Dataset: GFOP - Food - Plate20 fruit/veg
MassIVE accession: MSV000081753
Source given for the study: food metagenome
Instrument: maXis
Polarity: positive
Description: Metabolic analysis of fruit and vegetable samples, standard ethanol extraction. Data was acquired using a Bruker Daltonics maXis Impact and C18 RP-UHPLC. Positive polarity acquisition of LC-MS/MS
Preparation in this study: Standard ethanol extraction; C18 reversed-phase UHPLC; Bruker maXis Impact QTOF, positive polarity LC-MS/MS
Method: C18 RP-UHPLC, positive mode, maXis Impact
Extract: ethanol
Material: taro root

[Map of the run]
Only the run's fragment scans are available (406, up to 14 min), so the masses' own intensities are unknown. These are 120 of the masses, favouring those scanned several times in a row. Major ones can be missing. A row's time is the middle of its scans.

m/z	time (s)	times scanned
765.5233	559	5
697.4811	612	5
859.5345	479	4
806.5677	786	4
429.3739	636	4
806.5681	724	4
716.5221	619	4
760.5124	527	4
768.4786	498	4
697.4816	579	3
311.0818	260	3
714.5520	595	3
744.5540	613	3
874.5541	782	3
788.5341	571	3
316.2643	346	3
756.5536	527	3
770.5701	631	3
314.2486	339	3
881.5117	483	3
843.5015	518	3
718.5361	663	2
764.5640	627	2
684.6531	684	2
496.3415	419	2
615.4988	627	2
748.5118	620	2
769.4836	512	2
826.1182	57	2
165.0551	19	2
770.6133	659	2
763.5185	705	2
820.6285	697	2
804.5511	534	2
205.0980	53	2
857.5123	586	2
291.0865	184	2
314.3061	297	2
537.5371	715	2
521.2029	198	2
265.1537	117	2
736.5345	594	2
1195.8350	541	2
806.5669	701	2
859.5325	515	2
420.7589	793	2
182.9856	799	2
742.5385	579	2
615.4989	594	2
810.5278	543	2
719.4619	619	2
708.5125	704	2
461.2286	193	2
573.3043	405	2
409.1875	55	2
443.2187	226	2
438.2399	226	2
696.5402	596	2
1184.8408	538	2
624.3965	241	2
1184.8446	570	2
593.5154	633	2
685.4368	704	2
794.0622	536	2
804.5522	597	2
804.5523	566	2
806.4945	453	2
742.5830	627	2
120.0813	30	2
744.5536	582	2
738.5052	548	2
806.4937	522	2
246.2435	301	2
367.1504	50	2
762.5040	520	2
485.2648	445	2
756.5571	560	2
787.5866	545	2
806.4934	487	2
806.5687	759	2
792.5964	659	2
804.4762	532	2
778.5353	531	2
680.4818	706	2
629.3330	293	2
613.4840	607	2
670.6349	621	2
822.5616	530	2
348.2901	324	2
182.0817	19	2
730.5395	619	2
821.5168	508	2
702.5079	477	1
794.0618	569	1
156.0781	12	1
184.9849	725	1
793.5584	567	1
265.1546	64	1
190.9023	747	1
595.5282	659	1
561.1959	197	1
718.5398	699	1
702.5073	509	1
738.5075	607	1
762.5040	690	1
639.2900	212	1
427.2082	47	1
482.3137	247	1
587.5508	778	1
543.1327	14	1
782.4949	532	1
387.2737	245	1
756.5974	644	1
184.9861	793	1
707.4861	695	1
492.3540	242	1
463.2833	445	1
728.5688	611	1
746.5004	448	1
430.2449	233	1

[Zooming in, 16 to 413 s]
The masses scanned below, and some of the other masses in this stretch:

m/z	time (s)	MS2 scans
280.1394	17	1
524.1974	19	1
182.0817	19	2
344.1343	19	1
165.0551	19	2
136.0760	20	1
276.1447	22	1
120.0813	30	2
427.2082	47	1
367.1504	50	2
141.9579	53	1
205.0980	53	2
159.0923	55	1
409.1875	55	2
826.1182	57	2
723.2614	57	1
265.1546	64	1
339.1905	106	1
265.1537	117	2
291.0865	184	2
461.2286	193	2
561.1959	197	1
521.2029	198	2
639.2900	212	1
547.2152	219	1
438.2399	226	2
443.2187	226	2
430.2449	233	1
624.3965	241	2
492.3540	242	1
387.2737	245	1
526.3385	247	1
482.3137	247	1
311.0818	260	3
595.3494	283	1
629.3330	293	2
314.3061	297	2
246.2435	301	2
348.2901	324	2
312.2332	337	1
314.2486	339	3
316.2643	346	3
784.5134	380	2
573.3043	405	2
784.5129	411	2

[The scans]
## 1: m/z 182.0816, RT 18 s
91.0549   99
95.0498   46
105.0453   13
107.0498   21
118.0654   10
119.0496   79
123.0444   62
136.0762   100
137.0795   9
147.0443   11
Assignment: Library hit: Tyrosine; C9H11NO3; [M+H]+; c1cc(O)ccc1CC(N)C(=O)O.
Peak assignments:
91.0549 C7H7+ benzyl/tropylium
95.0498 C6H7O+ from *c1ccc(O)cc1
107.0498 C7H7O+ hydroxybenzyl
118.0654 C8H8N+ (CH2O2 + H2O lost)
119.0496 C8H7O+ (CH5NO2 lost)
123.0444 C7H7O2+ (C2H5NO lost)
136.0762 C8H10NO+ tyrosine immonium
147.0443 C9H7O2+ (H2O + NH3 lost)

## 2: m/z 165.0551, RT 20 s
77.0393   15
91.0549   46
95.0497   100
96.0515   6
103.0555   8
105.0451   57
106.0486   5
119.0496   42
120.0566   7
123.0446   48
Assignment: Elutes with scan 1, and the two masses fit one molecule, C9H11NO3, as [M+H]+ there and [M+H-NH3]+ here. The ion is then C9H9O3+.
Peak assignments:
77.0393 C6H5+ (C3H4O3 lost)
91.0549 C7H7+ (C2H2O3 lost)
95.0497 C6H7O+ (C3H2O2 lost)
103.0555 C8H7+ (CH2O3 lost)
119.0496 C8H7O+ (CH2O2 lost)
123.0446 C7H7O2+ (C2H2O lost)

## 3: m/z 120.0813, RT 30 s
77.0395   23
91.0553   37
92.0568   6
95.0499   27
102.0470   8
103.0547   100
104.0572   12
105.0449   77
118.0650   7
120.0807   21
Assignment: Ion formula C8H10N+; adduct and structure open. (p = 1.00).
Peak assignments:
77.0395 C6H5+ (C2H5N lost)
91.0553 C7H7+ (CH3N lost)
103.0547 C8H7+ (NH3 lost)
120.0807 C8H10N+ (precursor)

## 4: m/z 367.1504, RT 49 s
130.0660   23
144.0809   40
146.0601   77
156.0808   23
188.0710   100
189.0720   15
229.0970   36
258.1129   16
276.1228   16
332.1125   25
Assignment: Tentative: 1-beta-D-Glucopyranosyl-L-tryptophan (C17H22N2O7, [M+H]+), NC(Cc1cn(C2OC(CO)C(O)C(O)C2O)c2ccccc12)C(=O)O, or a close isomer.
Peak assignments:
130.0660 C9H8N+
144.0809 C10H10N+
146.0601 C9H8NO+
156.0808 C11H10N+
188.0710 C11H10NO2+ (C6H13NO5 lost)
229.0970 C13H13N2O2+ (C4H10O5 lost)
258.1129 C15H16NO3+ (C2H7NO4 lost)
276.1228 C15H18NO4+ (C2H5NO3 lost)
332.1125 C17H18NO6+ (H2O + NH3 lost)

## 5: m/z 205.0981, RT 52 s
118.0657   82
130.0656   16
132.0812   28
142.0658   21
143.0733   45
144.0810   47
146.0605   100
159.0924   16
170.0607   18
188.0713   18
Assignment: Neutral formula C11H12N2O2 ([M+H]+); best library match Tryptophan, SMILES NC(Cc1c[nH]c2ccccc12)C(=O)O.
Peak assignments:
118.0657 C8H8N+ from *c1c[nH]c2ccccc12
130.0656 C9H8N+ indolylmethyl (quinolinium)
132.0812 C9H10N+ from *Cc1c[nH]c2ccccc12
142.0658 C10H8N+ (CH5NO2 lost)
143.0733 C10H9N+•
144.0810 C10H10N+ (CH3NO2 lost)
146.0605 C9H8NO+ (C2H5NO lost)
159.0924 C10H11N2+ tryptophan immonium
170.0607 C11H8NO+ (H2O + NH3 lost)
188.0713 C11H10NO2+ (NH3 lost)

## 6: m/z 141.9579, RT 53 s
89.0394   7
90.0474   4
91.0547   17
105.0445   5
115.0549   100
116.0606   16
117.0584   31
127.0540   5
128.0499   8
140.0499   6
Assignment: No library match. Formula: undetermined.

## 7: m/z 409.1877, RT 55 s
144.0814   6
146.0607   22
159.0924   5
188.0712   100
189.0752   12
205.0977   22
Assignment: Appears at about the same time as scan 5, and the two masses fit one molecule, C11H12N2O2, as [M+H]+ there and [2M+H]+ here. That would make the ion C22H25N4O4+.
Peak assignments:
144.0814 C10H10N+
146.0607 C9H8NO+
159.0924 C10H11N2+
188.0712 C11H10NO2+
205.0977 C11H13N2O2+

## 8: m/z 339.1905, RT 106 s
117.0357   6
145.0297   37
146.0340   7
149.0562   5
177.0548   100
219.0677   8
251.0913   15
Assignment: Best ion formula, uncertain: C17H27N2O5+. (p = 0.62).
Peak assignments:
145.0297 C9H5O2+
149.0562 C4H9N2O4+ (C13H18O lost)
177.0548 C10H9O3+ (C7H18N2O2 lost)
251.0913 C13H15O5+ (C4H12N2 lost)

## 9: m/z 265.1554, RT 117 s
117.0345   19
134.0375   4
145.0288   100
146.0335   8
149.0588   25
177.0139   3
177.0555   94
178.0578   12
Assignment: Level 2: Feruloylputrescine | C14H20N2O3 | [M+H]+ | COc1cc(C=CC(=O)NCCCCN)ccc1O.
Peak assignments:
117.0345 C8H5O+ (C6H16N2O2 lost)
145.0288 C9H5O2+
177.0555 C10H9O3+ feruloyl acylium

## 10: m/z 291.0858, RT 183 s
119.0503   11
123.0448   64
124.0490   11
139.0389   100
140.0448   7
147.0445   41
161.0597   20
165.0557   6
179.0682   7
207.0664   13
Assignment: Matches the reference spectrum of epicatechin. Formula C15H14O6, ion [M+H]+, structure Oc1cc(O)c2c(c1)OC(c1ccc(O)c(O)c1)C(O)C2. Ambiguous: 3`,4,4`,5,7-Pentahydroxyflavan (Oc1cc(O)c2c(c1)OC(c1ccc(O)c(O)c1)CC2O) fits too.
Peak assignments:
119.0503 C8H7O+ (C7H8O5 lost)
123.0448 C7H7O2+ (C8H8O4 lost)
139.0389 C7H7O3+ (C8H8O3 lost)
147.0445 C9H7O2+ (C6H8O4 lost)
161.0597 C10H9O2+ (C5H6O4 lost)
165.0557 C9H9O3+ (C6H6O3 lost)
207.0664 C11H11O4+ (C4H4O2 lost)

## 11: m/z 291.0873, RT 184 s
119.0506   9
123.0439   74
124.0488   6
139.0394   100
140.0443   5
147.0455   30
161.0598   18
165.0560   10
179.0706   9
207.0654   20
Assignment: [M+H]+, C15H14O6, Oc1cc(O)c2c(c1)OC(c1ccc(O)c(O)c1)C(O)C2, epicatechin [level 2] The isomer 3`,4,4`,5,7-Pentahydroxyflavan (Oc1cc(O)c2c(c1)OC(c1ccc(O)c(O)c1)CC2O) fits about as well.
Peak assignments:
119.0506 C8H7O+ (C7H8O5 lost)
123.0439 C7H7O2+ (C8H8O4 lost)
139.0394 C7H7O3+ (C8H8O3 lost)
147.0455 C9H7O2+ (C6H8O4 lost)
161.0598 C10H9O2+ (C5H6O4 lost)
165.0560 C9H9O3+ (C6H6O3 lost)
179.0706 C10H11O3+ (C5H4O3 lost)
207.0654 C11H11O4+ (C4H4O2 lost)

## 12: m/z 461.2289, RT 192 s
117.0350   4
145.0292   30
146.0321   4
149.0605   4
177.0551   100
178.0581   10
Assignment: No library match. Ranked ion formulas (unconfirmed): C24H33N2O7+ 0.39.

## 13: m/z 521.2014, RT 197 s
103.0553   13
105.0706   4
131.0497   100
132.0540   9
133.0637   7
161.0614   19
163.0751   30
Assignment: Ion formula C26H33O11+; adduct and structure open. (p = 1.00).
Peak assignments:
103.0553 C8H7+
131.0497 C9H7O+
161.0614 C10H9O2+
163.0751 C10H11O2+

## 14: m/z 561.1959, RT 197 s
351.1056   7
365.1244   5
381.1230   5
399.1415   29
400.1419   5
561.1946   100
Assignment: Likely formula C26H34O12 ([M+Na]+, ion C26H34NaO12+). (p = 0.76).
Peak assignments:
351.1056 C15H20NaO8+
399.1415 C20H24NaO7+ (C6H10O5 lost)
561.1946 C26H34NaO12+ (precursor)

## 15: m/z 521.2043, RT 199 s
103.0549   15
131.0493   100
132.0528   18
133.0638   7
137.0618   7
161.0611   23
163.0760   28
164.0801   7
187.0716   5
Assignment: Ion formula C26H33O11+; adduct and structure open. (p = 1.00).
Peak assignments:
103.0549 C8H7+
131.0493 C9H7O+
161.0611 C10H9O2+
163.0760 C10H11O2+

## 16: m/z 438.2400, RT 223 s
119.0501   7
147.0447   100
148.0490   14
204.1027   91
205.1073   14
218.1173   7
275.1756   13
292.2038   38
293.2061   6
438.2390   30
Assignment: Dicoumaroyl Spermidine, C25H31N3O4, [M+H]+, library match (level 2). SMILES Oc1ccc(C=CC(=O)NCCCNCCCCNC(=O)C=Cc2ccc(O)cc2)cc1.
Peak assignments:
119.0501 C8H7O+ from *C=Cc1ccc(O)cc1
147.0447 C9H7O2+ coumaroyl acylium
204.1027 C12H14NO2+ from *CCCNC(=O)C=Cc1ccc(O)cc1
275.1756 C16H23N2O2+ (C9H9NO2 lost)
292.2038 C16H26N3O2+ (C9H6O2 lost)
438.2390 C25H32N3O4+ (precursor)

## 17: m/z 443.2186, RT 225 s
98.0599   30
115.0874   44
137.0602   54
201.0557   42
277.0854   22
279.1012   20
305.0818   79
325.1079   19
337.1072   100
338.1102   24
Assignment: Best ion formula, uncertain: C24H31N2O6+. (p = 0.88).
Peak assignments:
98.0599 C5H8NO+
115.0874 C5H11N2O+
137.0602 C8H9O2+
201.0557 C12H9O3+
279.1012 C18H15O3+ (C6H16N2O3 lost)
325.1079 C19H17O5+ (C5H14N2O lost)

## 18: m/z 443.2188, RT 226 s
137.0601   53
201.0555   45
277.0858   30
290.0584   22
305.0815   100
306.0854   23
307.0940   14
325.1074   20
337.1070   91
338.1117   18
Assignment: Best ion formula, uncertain: C24H31N2O6+. Much of the strong signal is not assigned to this ion.

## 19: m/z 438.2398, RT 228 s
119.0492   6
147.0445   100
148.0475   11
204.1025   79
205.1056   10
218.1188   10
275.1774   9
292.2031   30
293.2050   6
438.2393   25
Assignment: [M+H]+ of Dicoumaroyl Spermidine (C25H31N3O4); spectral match. O=C(C=Cc1ccc(O)cc1)NCCCCNCCCNC(=O)C=Cc1ccc(O)cc1.
Peak assignments:
119.0492 C8H7O+ from *C=Cc1ccc(O)cc1
147.0445 C9H7O2+ coumaroyl acylium
204.1025 C12H14NO2+ from *CCCNC(=O)C=Cc1ccc(O)cc1
275.1774 C16H23N2O2+ (C9H9NO2 lost)
292.2031 C16H26N3O2+ (C9H6O2 lost)
438.2393 C25H32N3O4+ (precursor)

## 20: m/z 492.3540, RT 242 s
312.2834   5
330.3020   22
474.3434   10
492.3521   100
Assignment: Likely formula C25H49NO8 ([M+H]+, ion C25H50NO8+). (p = 0.88).
Peak assignments:
312.2834 C23H36+•
330.3020 C19H40NO3+ (C6H10O5 lost)
474.3434 C25H48NO7+ (H2O lost)
492.3521 C25H50NO8+ (precursor)

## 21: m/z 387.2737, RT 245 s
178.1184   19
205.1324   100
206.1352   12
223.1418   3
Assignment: Ion formula C20H36N4NaO2+; adduct and structure open. (p = 0.98).
Peak assignments:
205.1324 C10H18N2NaO+ (C10H18N2O lost)

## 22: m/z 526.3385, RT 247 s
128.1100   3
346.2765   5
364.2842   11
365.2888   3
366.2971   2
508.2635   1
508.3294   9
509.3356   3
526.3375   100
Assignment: Likely formula C28H47NO8 ([M+H]+, ion C28H48NO8+). (p = 0.93).
Peak assignments:
346.2765 C22H36NO2+ (C6H12O6 lost)
364.2842 C22H38NO3+ (C6H10O5 lost)
508.3294 C28H46NO7+ (H2O lost)
526.3375 C28H48NO8+ (precursor)

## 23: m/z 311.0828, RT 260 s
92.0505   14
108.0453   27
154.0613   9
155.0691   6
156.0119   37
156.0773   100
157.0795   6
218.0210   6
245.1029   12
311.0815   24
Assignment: [M+H]+ of C12H14N4O4S, probably Sulfadimethoxine, COc1cc(NS(=O)(=O)c2ccc(N)cc2)nc(OC)n1. (p = 0.79).
Possible structures for C12H14N4O4S [M+H]+ (probability):
Sulfadimethoxine, COc1cc(NS(=O)(=O)c2ccc(N)cc2)nc(OC)n1 79%
sulphamoprine, COc1cc(OC)nc(NS(=O)(=O)c2ccc(N)cc2)n1 9%
Sulfadoxine, COc1ncnc(NS(=O)(=O)c2ccc(N)cc2)c1OC 5%
other 7%
Peak assignments:
92.0505 C6H6N+ from *c1ccc(N)cc1
108.0453 C6H6NO+
154.0613 C6H8N3O2+ from *Nc1cc(OC)nc(OC)n1
156.0119 C6H6NO2S+ from *S(=O)(=O)c1ccc(N)cc1
156.0773 C6H10N3O2+ from *Nc1cc(OC)nc(OC)n1
245.1029 C12H13N4O2+ (H2O2S lost)
311.0815 C12H15N4O4S+ (precursor)

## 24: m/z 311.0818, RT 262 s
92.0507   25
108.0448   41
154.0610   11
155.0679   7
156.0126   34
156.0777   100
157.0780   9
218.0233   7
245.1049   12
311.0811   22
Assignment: [M+H]+ of C12H14N4O4S, probably Sulfadimethoxine, COc1cc(NS(=O)(=O)c2ccc(N)cc2)nc(OC)n1. (p = 0.78).
Possible structures for C12H14N4O4S [M+H]+ (probability):
Sulfadimethoxine, COc1cc(NS(=O)(=O)c2ccc(N)cc2)nc(OC)n1 78%
sulphamoprine, COc1cc(OC)nc(NS(=O)(=O)c2ccc(N)cc2)n1 9%
Sulfadoxine, COc1ncnc(NS(=O)(=O)c2ccc(N)cc2)c1OC 5%
other 8%
Peak assignments:
92.0507 C6H6N+ from *c1ccc(N)cc1
108.0448 C6H6NO+
154.0610 C6H8N3O2+ from *Nc1cc(OC)nc(OC)n1
156.0126 C6H6NO2S+ from *S(=O)(=O)c1ccc(N)cc1
156.0777 C6H10N3O2+ from *Nc1cc(OC)nc(OC)n1
218.0233 C6H8N3O4S+ from *S(=O)(=O)Nc1cc(OC)nc(OC)n1
245.1049 C12H13N4O2+ (H2O2S lost)
311.0811 C12H15N4O4S+ (precursor)

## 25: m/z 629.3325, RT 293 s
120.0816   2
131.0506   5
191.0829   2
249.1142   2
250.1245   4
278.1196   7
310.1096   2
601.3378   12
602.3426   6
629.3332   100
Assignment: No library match. Formula: undetermined. Neutral losses: CO to 601.3378. By mass alone: 120.0816 C8H10N+.

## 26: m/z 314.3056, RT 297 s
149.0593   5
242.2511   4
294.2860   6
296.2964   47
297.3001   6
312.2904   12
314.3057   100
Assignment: Likely formula C19H39NO2 ([M+H]+, ion C19H40NO2+). (p = 0.94).
Peak assignments:
296.2964 C19H38NO+ (H2O lost)
314.3057 C19H40NO2+ (precursor)

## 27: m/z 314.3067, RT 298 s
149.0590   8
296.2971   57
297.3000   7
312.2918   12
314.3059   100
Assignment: Likely formula C19H39NO2 ([M+H]+, ion C19H40NO2+). (p = 0.90).
Peak assignments:
296.2971 C19H38NO+ (H2O lost)
314.3059 C19H40NO2+ (precursor)

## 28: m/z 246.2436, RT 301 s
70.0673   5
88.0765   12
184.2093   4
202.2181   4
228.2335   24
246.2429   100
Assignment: Likely formula C14H31NO2 ([M+H]+, ion C14H32NO2+). (p = 0.90).
Possible structures for C14H31NO2 [M+H]+ (probability):
3-(undecylamino)propane-1,2-diol, CCCCCCCCCCCNCC(O)CO 22%
other 78%
Peak assignments:
88.0765 C4H10NO+ (C10H22O lost)
202.2181 C12H28NO+ (C2H4O lost)
228.2335 C14H30NO+ (H2O lost)
246.2429 C14H32NO2+ (precursor)

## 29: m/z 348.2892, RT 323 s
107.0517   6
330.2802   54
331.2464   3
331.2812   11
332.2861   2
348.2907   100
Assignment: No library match. Ranked ion formulas (unconfirmed): C22H38NO2+ 0.84. The first would be C22H37NO2 as [M+H]+. Neutral losses: H2O to 330.2802.

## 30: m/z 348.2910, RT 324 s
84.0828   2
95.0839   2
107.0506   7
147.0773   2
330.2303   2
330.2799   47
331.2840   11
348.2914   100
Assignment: Ion formula C22H38NO2+; adduct and structure open. (p = 1.00).
Peak assignments:
107.0506 C7H7O+
330.2799 C22H36NO+ (H2O lost)
348.2914 C22H38NO2+ (precursor)

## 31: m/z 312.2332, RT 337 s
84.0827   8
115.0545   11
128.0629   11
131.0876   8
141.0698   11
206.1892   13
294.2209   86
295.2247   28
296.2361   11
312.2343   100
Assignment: Likely formula C21H29NO ([M+H]+, ion C21H30NO+). (p = 0.82).
Possible structures for C21H29NO [M+H]+ (probability):
1-cyclohexyl-1-phenyl-4-piperidin-1-ylbut-2-yn-1-ol, OC(C#CCN1CCCCC1)(c1ccccc1)C1CCCCC1 28%
CC1(C(O)(C#CCN2CCCCC2)c2ccccc2)CCCC1 14%
CCC1(C(O)(C#CCN2CCCC2)c2ccccc2)CCCC1 11%
1-cyclohexyl-1-phenyl-5-pyrrolidin-1-ylpent-3-yn-1-ol, OC(CC#CCN1CCCC1)(c1ccccc1)C1CCCCC1 7%
1-cyclopentyl-1-phenyl-5-piperidin-1-ylpent-3-yn-1-ol, OC(CC#CCN1CCCCC1)(c1ccccc1)C1CCCC1 7%
other 33%
Peak assignments:
115.0545 C9H7+ (C12H23NO lost)
128.0629 C10H8+•
141.0698 C11H9+ (C10H21NO lost)
294.2209 C21H28N+ (H2O lost)
312.2343 C21H30NO+ (precursor)

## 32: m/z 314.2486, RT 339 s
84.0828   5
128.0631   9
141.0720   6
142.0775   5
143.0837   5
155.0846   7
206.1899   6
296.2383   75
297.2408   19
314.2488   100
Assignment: Likely formula C21H31NO ([M+H]+, ion C21H32NO+). (p = 0.89).
Possible structures for C21H31NO [M+H]+ (probability):
1-cyclohexyl-5-(diethylamino)-1-phenylpent-3-yn-1-ol, CCN(CC)CC#CCC(O)(c1ccccc1)C1CCCCC1 13%
other 87%
Peak assignments:
128.0631 C10H8+•
206.1899 C14H24N+ (C7H8O lost)
296.2383 C21H30N+ (H2O lost)
314.2488 C21H32NO+ (precursor)

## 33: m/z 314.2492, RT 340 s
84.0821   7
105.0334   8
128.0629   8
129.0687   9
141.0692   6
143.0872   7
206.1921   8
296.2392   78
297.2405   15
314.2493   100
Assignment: Likely formula C21H31NO ([M+H]+, ion C21H32NO+). (p = 0.89).
Possible structures for C21H31NO [M+H]+ (probability):
1-cyclohexyl-5-(diethylamino)-1-phenylpent-3-yn-1-ol, CCN(CC)CC#CCC(O)(c1ccccc1)C1CCCCC1 13%
other 87%
Peak assignments:
84.0821 C5H10N+
105.0334 C7H5O+
128.0629 C10H8+•
141.0692 C11H9+ (C10H23NO lost)
143.0872 C11H11+ (C10H21NO lost)
206.1921 C14H24N+ (C7H8O lost)
296.2392 C21H30N+ (H2O lost)
314.2493 C21H32NO+ (precursor)

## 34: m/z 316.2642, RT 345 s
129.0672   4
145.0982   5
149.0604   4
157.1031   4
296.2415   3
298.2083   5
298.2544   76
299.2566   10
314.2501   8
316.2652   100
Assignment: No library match. Ranked ion formulas (unconfirmed): C21H34NO+ 0.95. The first would be C21H33NO as [M+H]+. Neutral losses: H2O to 298.2544.

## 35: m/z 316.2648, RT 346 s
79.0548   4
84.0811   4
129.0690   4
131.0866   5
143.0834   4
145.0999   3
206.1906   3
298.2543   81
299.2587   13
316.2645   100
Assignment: Likely formula C21H33NO ([M+H]+, ion C21H34NO+). (p = 0.93).
Possible structures for C21H33NO [M+H]+ (probability):
1-cyclohexyl-1-phenyl-4-piperidin-1-ylbutan-1-ol, OC(CCCN1CCCCC1)(c1ccccc1)C1CCCCC1 20%
other 80%
Peak assignments:
79.0548 C6H7+
84.0811 C5H10N+
131.0866 C10H11+ (C11H23NO lost)
206.1906 C14H24N+ (C7H10O lost)
298.2543 C21H32N+ (H2O lost)
316.2645 C21H34NO+ (precursor)

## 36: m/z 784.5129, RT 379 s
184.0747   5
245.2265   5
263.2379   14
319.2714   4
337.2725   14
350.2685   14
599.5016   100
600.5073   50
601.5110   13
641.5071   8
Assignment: [M+H]+ of PS 36:4, C42H74NO10P (rule-based lipid annotation). Sum composition; the individual chains are not resolved.
Peak assignments:
245.2265 C18H29+
263.2379 C18H31O+
337.2725 C21H37O3+
350.2685 C21H36NO3+
641.5071 C41H70O3P+ (CH5NO7 lost)

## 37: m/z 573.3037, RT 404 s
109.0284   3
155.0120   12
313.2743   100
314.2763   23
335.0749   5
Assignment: Probably LPI 16:0, C25H49O12P, as [M+H]+. (p = 0.89).
Peak assignments:
155.0120 C3H8O5P+
313.2743 C19H37O3+
335.0749 C9H20O11P+

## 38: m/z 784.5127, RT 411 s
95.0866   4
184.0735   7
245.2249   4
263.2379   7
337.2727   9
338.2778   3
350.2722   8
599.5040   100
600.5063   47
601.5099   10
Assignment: Lipid: PS 36:4 (C42H74NO10P, [M+H]+). Sum composition; the individual chains are not resolved.
Peak assignments:
95.0866 C7H11+
263.2379 C18H31O+
337.2727 C21H37O3+
350.2722 C21H36NO3+
599.5040 C39H67O4+ (C3H8NO6P lost)

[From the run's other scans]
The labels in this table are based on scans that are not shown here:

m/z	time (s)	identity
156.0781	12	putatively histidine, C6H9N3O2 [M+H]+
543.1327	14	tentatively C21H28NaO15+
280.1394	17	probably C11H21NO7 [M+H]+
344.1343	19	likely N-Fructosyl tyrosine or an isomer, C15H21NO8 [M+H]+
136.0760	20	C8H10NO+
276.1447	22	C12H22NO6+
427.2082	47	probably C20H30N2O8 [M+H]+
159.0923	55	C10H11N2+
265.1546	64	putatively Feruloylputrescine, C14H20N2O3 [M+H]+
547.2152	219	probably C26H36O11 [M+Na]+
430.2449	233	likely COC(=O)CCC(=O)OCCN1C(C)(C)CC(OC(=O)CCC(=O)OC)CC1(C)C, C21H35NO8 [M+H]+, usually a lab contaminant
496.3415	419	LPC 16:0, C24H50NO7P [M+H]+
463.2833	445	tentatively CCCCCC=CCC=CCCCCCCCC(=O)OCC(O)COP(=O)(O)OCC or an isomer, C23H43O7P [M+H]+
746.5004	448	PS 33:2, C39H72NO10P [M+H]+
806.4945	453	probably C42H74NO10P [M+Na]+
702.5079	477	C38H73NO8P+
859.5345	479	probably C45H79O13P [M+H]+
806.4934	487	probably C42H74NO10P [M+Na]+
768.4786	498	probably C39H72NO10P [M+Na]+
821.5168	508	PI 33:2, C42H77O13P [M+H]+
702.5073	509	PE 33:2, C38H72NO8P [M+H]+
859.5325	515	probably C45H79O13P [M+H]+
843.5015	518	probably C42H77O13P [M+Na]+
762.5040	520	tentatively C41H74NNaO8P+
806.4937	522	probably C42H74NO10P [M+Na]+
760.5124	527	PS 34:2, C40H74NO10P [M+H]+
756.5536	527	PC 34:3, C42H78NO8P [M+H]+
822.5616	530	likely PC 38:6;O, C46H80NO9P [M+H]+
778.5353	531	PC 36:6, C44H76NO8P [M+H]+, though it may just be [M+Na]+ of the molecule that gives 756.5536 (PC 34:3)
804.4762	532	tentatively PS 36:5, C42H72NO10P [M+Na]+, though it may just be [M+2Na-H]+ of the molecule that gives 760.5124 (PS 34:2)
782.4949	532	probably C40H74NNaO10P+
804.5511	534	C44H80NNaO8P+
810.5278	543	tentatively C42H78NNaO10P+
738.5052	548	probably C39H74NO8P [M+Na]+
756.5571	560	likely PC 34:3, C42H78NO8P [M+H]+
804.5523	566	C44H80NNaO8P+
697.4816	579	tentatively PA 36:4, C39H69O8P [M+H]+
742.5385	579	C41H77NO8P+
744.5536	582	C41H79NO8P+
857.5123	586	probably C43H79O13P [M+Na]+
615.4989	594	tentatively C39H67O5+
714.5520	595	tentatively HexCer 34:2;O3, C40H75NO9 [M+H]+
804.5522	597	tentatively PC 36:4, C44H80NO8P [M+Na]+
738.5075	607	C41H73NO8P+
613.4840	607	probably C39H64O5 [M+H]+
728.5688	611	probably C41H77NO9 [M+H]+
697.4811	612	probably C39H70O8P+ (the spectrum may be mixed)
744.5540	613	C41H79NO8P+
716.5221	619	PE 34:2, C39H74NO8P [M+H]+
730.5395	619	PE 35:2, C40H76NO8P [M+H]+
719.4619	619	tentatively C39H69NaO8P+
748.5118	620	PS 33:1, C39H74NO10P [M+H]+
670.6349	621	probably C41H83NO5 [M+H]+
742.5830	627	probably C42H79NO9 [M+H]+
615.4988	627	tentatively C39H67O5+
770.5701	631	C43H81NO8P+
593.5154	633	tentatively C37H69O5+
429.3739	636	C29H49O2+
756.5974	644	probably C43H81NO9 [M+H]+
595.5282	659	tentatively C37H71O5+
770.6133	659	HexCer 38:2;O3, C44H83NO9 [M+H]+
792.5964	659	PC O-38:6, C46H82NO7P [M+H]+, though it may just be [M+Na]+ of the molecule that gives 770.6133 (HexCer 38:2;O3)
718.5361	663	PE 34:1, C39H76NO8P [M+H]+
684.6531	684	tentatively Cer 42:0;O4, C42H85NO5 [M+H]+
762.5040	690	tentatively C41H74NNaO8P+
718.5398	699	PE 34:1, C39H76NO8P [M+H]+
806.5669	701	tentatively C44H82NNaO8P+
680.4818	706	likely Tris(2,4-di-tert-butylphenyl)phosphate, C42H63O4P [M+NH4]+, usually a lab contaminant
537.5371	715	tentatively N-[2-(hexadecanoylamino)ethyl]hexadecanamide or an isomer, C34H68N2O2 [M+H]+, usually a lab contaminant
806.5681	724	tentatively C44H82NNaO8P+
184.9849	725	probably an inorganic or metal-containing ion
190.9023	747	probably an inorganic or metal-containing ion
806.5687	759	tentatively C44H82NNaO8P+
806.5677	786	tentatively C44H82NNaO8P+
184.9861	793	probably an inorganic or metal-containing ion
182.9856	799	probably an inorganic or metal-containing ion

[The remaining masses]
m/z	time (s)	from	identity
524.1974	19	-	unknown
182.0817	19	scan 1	putatively Tyrosine, C9H11NO3 [M+H]+
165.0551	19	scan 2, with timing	probably [M+H-NH3]+ of the molecule that gives 182.0817 (putatively Tyrosine)
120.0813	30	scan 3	C8H10N+
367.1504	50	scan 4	tentatively 1-beta-D-Glucopyranosyl-L-tryptophan or an isomer, C17H22N2O7 [M+H]+
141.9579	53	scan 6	unknown
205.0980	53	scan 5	putatively Tryptophan, C11H12N2O2 [M+H]+
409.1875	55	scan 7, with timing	probably [2M+H]+ of the molecule that gives 205.0980 (putatively Tryptophan)
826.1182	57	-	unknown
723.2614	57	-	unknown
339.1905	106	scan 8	tentatively C17H27N2O5+
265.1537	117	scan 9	putatively Feruloylputrescine, C14H20N2O3 [M+H]+
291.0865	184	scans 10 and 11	putatively epicatechin or an isomer, C15H14O6 [M+H]+
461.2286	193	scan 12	unknown
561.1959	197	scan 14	probably C26H34O12 [M+Na]+
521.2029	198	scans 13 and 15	C26H33O11+
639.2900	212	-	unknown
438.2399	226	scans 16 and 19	putatively Dicoumaroyl Spermidine, C25H31N3O4 [M+H]+
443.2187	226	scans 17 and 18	tentatively C24H31N2O6+
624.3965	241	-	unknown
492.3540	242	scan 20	probably C25H49NO8 [M+H]+
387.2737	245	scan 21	C20H36N4NaO2+
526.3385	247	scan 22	probably C28H47NO8 [M+H]+
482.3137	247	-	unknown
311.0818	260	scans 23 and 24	likely Sulfadimethoxine, C12H14N4O4S [M+H]+, often an added standard
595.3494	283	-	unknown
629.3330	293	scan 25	unknown
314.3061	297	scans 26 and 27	probably C19H39NO2 [M+H]+
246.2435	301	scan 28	probably C14H31NO2 [M+H]+
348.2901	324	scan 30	C22H38NO2+
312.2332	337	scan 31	probably C21H29NO [M+H]+
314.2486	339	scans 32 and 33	probably C21H31NO [M+H]+
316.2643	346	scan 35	probably C21H33NO [M+H]+
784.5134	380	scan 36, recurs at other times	PS 36:4, C42H74NO10P [M+H]+ (perhaps background, or a peak's tail)
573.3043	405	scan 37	likely LPI 16:0, C25H49O12P [M+H]+
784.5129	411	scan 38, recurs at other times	PS 36:4, C42H74NO10P [M+H]+ (perhaps background, or a peak's tail)
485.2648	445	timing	probably [M+Na]+ of the molecule that gives 463.2833 (tentatively CCCCCC=CCC=CCCCCCCCC(=O)OCC(O)COP(=O)(O)OCC or an isomer)
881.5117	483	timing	probably [M+Na]+ of the molecule that gives 859.5345 (C45H79O13P)
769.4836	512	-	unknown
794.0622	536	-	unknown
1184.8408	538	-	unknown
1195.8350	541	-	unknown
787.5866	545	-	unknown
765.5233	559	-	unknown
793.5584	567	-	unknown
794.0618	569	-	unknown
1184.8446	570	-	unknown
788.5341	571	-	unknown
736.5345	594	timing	probably [M+Na]+ of the molecule that gives 714.5520 (tentatively HexCer 34:2;O3)
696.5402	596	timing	probably [M+H-H2O]+ of the molecule that gives 714.5520 (tentatively HexCer 34:2;O3)
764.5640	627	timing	probably [M+Na]+ of the molecule that gives 742.5830 (C42H79NO9)
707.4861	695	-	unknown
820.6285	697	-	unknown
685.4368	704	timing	probably [M+Na]+ of the molecule that gives 680.4818 (likely Tris(2,4-di-tert-butylphenyl)phosphate), usually a lab contaminant
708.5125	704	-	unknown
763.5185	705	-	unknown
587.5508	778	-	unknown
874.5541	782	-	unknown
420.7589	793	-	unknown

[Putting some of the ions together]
- At 19 s, 2 masses probably come from one molecule, putatively Tyrosine (C9H11NO3): 182.0817 [M+H]+ and 165.0551 [M+H-NH3]+.
- At 53 s, 2 masses probably come from one molecule, putatively Tryptophan (C11H12N2O2): 205.0980 [M+H]+ and 409.1875 [2M+H]+.
- At 445 s, 2 masses probably come from one molecule, tentatively CCCCCC=CCC=CCCCCCCCC(=O)OCC(O)COP(=O)(O)OCC or an isomer (C23H43O7P): 463.2833 [M+H]+ and 485.2648 [M+Na]+.
- At 479 s, 2 masses probably come from one molecule, C45H79O13P: 859.5345 [M+H]+ and 881.5117 [M+Na]+.
- At 595 s, 3 masses probably come from one molecule, tentatively HexCer 34:2;O3 (C40H75NO9): 714.5520 [M+H]+, 736.5345 [M+Na]+ and 696.5402 [M+H-H2O]+.
- At 627 s, 2 masses probably come from one molecule, C42H79NO9: 742.5830 [M+H]+ and 764.5640 [M+Na]+.
- At 706 s, 2 masses probably come from one molecule, likely Tris(2,4-di-tert-butylphenyl)phosphate (C42H63O4P), usually a lab contaminant: 680.4818 [M+NH4]+ and 685.4368 [M+Na]+.